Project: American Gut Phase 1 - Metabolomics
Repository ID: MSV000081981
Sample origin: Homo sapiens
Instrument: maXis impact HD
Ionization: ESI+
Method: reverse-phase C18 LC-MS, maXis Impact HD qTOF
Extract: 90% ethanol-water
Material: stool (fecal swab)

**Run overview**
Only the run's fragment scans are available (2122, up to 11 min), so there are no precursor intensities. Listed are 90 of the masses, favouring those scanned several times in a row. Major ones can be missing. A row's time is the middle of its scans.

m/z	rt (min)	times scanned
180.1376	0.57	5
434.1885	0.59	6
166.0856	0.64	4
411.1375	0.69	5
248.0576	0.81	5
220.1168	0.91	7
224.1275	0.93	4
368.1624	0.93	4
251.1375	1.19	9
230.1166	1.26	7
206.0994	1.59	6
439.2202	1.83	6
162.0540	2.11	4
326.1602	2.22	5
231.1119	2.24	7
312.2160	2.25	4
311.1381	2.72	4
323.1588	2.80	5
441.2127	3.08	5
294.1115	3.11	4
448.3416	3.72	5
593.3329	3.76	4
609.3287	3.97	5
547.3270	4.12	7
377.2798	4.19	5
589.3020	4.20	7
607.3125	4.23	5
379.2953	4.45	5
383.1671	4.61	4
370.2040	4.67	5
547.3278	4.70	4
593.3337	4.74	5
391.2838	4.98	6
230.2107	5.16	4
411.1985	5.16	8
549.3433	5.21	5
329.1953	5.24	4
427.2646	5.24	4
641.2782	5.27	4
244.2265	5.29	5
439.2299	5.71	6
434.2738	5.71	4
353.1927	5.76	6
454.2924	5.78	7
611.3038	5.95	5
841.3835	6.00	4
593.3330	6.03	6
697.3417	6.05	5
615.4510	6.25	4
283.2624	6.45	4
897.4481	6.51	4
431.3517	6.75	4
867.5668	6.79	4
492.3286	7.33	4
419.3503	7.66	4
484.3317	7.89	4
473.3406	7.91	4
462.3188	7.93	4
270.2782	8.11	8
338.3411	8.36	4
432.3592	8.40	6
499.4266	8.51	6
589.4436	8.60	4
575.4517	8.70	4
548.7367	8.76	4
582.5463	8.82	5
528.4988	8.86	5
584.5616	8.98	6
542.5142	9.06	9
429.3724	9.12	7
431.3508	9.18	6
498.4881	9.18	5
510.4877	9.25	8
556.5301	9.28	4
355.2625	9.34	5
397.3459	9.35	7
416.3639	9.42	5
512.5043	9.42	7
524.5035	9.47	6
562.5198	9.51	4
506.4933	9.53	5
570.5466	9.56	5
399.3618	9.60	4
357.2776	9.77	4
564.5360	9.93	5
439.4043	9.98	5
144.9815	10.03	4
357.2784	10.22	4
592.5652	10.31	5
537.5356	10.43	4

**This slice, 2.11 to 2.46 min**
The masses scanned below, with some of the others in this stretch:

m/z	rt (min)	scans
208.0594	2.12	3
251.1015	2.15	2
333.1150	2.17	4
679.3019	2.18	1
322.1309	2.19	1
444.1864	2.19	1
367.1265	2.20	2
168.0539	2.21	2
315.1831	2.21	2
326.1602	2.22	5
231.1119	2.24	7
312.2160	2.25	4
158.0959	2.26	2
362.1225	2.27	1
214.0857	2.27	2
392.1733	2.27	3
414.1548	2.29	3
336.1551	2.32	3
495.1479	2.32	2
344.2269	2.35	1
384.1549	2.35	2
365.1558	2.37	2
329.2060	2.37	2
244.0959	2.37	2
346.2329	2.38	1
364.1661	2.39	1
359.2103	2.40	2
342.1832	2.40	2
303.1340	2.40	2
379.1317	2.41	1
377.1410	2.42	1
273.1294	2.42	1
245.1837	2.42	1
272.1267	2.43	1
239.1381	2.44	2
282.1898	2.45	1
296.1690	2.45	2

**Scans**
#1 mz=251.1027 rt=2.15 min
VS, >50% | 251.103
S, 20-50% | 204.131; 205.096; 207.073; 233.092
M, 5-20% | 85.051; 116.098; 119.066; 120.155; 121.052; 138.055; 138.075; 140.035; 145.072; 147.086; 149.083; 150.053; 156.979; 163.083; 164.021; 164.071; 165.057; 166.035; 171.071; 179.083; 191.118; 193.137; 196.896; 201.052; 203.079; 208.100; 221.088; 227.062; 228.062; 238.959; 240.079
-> Neutral losses: H2O to 233.092, CH2O2 to 205.096. Likely formula C12H14N2O4 ([M+H]+, ion C12H15N2O4+).

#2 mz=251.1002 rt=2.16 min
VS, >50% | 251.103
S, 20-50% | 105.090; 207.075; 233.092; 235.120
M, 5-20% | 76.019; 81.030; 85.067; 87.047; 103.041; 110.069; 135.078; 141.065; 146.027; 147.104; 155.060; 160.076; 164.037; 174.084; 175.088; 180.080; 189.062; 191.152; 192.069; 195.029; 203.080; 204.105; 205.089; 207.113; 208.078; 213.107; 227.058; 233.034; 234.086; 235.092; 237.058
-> Best ion formula, uncertain: C12H15N2O4+. This scan alone may not settle the call.

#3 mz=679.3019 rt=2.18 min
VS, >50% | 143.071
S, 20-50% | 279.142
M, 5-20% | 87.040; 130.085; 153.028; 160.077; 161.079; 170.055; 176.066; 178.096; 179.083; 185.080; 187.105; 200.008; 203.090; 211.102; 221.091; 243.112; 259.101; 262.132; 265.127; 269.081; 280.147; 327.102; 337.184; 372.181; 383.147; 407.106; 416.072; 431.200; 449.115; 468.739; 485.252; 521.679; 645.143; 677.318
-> Likely formula C27H50O19 ([M+H]+, ion C27H51O19+). This scan alone may not settle the call. Estimated probability 0.78.

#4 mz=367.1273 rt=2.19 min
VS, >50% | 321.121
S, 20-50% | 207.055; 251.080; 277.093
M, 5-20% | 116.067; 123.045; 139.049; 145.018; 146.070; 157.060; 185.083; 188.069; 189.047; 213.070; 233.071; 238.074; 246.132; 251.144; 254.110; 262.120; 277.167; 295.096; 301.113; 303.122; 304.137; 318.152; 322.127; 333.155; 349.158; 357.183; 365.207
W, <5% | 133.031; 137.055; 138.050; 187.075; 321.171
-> Neutral losses: CH2O2 to 321.121. Best ion formula, uncertain: C20H19N2O5+. This scan alone may not settle the call. Estimated probability 0.80.

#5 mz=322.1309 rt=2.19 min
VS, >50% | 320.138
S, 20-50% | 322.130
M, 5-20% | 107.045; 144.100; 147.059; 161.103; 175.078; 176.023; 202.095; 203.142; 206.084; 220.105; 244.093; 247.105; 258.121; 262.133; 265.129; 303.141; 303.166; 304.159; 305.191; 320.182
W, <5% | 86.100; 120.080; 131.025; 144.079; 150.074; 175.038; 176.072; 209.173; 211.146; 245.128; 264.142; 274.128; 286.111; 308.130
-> Best ion formula, uncertain: C17H16N5O2+. This scan alone may not settle the call.

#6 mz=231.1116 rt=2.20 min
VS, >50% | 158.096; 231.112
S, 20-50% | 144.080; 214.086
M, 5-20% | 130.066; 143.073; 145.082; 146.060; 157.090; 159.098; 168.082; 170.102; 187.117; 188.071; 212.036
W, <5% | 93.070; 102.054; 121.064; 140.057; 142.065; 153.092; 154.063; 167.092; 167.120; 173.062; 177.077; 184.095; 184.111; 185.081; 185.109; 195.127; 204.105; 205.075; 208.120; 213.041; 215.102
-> Neutral losses: NH3 to 214.086. Likely Tetrahydroharman-3-carboxylic acid, CC1NC(C(=O)O)Cc2c1[nH]c1ccccc21 (C13H14N2O2, [M+H]+). This scan alone may not settle the call. Estimated probability 0.79.
Structure candidates for C13H14N2O2 [M+H]+, most likely first: 0.79 Tetrahydroharman-3-carboxylic acid, CC1NC(C(=O)O)Cc2c1[nH]c1ccccc21 | 0.21 other

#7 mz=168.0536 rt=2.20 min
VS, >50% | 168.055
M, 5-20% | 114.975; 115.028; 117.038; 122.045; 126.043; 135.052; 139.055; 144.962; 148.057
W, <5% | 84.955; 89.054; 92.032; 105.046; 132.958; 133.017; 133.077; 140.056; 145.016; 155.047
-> Neutral losses: H2O + NH3 to 133.017, C2H2O to 126.043.

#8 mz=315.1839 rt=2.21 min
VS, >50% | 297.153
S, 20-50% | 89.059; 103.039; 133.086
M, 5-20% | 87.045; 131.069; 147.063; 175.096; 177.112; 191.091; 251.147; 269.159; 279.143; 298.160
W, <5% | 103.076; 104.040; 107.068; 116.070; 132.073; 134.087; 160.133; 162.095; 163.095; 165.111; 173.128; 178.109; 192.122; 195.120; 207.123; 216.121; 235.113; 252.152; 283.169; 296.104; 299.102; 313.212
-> Probably not a sample metabolite as such: magnesium adduct ion, MgC15H31O3S+. Estimated probability 0.50.

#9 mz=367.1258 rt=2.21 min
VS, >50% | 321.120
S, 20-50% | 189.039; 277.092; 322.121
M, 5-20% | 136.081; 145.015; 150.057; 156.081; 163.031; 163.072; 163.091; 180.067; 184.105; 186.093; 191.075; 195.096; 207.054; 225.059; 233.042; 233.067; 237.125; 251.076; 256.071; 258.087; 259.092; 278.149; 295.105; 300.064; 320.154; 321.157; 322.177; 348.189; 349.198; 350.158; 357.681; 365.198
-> Neutral losses: CH2O2 to 321.120. Best ion formula, uncertain: C18H18F3N2O3+. Estimated probability 0.57.

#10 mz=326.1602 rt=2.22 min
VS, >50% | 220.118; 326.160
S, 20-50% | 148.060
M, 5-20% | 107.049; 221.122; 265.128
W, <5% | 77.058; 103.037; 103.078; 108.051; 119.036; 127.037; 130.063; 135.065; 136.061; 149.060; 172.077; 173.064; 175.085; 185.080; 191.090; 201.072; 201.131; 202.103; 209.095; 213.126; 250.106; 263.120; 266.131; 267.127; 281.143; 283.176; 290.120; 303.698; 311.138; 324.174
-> No confident match or formula.

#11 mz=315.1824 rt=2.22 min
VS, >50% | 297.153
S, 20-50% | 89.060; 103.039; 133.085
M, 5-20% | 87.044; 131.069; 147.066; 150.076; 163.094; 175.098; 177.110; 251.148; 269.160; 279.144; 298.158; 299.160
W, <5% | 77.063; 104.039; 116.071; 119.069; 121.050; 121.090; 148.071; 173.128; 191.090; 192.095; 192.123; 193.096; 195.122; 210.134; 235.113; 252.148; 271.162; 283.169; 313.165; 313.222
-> Probably not a sample metabolite as such: magnesium adduct ion, MgC15H31O3S+. Estimated probability 0.50.

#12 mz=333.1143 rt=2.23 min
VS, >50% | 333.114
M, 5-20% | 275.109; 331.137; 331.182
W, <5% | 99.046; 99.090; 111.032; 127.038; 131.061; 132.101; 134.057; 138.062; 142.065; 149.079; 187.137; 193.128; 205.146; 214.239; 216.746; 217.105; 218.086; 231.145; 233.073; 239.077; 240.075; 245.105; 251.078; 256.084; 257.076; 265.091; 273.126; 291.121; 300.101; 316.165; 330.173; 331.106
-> Best ion formula, uncertain: C12H22NaO9+. This scan alone may not settle the call.

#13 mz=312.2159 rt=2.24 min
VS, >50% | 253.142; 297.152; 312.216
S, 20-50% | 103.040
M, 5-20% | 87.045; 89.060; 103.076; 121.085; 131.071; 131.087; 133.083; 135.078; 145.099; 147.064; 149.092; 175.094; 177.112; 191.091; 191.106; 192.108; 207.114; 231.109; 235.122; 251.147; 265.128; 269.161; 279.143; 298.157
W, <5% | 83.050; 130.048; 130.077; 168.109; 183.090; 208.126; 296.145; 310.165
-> Neutral losses: C3H9N to 253.142. Best ion formula, uncertain: C17H30NO4+. This scan alone may not settle the call. Estimated probability 0.84.

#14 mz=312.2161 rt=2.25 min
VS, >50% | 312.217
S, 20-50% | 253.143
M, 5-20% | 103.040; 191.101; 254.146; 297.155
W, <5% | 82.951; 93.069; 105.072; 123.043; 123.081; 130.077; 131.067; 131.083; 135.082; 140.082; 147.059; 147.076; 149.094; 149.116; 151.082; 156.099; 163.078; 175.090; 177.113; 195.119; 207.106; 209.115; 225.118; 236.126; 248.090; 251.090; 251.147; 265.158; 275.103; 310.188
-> Neutral losses: C3H9N to 253.143. Best ion formula, uncertain: C17H30NO4+.

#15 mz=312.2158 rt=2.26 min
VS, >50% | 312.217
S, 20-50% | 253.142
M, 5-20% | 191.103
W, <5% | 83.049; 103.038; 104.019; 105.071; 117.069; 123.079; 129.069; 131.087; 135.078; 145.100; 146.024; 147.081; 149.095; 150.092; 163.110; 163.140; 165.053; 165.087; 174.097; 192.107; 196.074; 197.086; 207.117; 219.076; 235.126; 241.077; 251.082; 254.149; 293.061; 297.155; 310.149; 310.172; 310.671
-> Neutral losses: C3H9N to 253.142. Best ion formula, uncertain: C17H30NO4+. Estimated probability 0.86.

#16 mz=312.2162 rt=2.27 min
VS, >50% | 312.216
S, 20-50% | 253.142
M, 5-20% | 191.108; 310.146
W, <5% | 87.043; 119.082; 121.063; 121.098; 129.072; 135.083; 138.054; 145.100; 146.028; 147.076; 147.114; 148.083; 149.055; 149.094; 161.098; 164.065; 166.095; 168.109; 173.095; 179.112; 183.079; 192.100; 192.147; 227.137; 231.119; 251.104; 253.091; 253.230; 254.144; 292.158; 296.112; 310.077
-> Neutral losses: C3H9N to 253.142. Best ion formula, uncertain: C17H30NO4+.

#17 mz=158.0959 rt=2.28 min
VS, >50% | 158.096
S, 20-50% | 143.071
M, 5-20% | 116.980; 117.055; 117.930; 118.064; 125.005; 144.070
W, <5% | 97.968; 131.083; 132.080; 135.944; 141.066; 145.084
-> Best ion formula, uncertain: C11H12N+. May be an in-source fragment.

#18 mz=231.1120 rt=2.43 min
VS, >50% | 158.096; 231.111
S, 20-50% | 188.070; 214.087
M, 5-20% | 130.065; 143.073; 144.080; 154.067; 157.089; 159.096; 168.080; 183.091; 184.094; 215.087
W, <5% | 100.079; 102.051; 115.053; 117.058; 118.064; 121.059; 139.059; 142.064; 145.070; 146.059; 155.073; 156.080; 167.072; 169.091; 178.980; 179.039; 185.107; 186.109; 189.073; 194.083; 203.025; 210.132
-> [M+H]+ of C13H14N2O2. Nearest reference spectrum Tetrahydroharman-3-carboxylic acid, CC1NC(C(=O)O)Cc2c1[nH]c1ccccc21; the fit is partial, so an isomer is as likely.

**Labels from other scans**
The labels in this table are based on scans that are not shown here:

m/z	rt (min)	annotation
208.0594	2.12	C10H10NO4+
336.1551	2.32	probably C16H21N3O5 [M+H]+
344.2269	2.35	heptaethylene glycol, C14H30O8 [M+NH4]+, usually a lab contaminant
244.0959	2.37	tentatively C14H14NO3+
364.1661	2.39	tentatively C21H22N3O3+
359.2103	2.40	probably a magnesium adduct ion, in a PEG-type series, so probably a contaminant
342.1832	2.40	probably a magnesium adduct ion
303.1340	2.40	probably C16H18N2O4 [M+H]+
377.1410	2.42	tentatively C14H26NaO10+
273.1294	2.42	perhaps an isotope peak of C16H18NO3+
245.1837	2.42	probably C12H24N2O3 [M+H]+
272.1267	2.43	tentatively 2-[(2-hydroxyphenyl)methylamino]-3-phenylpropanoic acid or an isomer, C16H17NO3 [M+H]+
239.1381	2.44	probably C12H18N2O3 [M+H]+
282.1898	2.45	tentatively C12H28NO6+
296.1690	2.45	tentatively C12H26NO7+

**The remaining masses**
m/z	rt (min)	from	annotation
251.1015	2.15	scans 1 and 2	probably C12H14N2O4 [M+H]+
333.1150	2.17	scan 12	tentatively C12H22NaO9+
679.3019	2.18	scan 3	probably C27H50O19 [M+H]+
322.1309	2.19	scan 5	tentatively C17H16N5O2+
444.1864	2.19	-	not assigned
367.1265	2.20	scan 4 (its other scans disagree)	tentatively C20H19N2O5+
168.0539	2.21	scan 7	not assigned
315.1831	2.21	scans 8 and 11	probably a magnesium adduct ion, in a PEG-type series, so probably a contaminant
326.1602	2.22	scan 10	not assigned
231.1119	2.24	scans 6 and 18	likely Tetrahydroharman-3-carboxylic acid, C13H14N2O2 [M+H]+
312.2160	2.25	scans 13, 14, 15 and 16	tentatively C17H30NO4+
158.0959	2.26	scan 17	tentatively C11H12N+
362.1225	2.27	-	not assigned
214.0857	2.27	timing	probably [M+H-NH3]+ of the molecule that gives 231.1119 (likely Tetrahydroharman-3-carboxylic acid)
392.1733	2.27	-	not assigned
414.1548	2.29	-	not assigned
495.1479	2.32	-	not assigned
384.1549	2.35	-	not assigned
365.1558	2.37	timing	probably [M+K]+ of the molecule that gives 344.2269 (heptaethylene glycol), usually a lab contaminant
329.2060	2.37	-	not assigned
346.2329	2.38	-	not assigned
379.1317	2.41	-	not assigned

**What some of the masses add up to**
- At 2.24 min, 2 masses probably come from one molecule, likely Tetrahydroharman-3-carboxylic acid (C13H14N2O2): 231.1119 [M+H]+ and 214.0857 [M+H-NH3]+.
- At 2.35 min, 2 masses probably come from one molecule, heptaethylene glycol (C14H30O8), usually a lab contaminant: 344.2269 [M+NH4]+ and 365.1558 [M+K]+.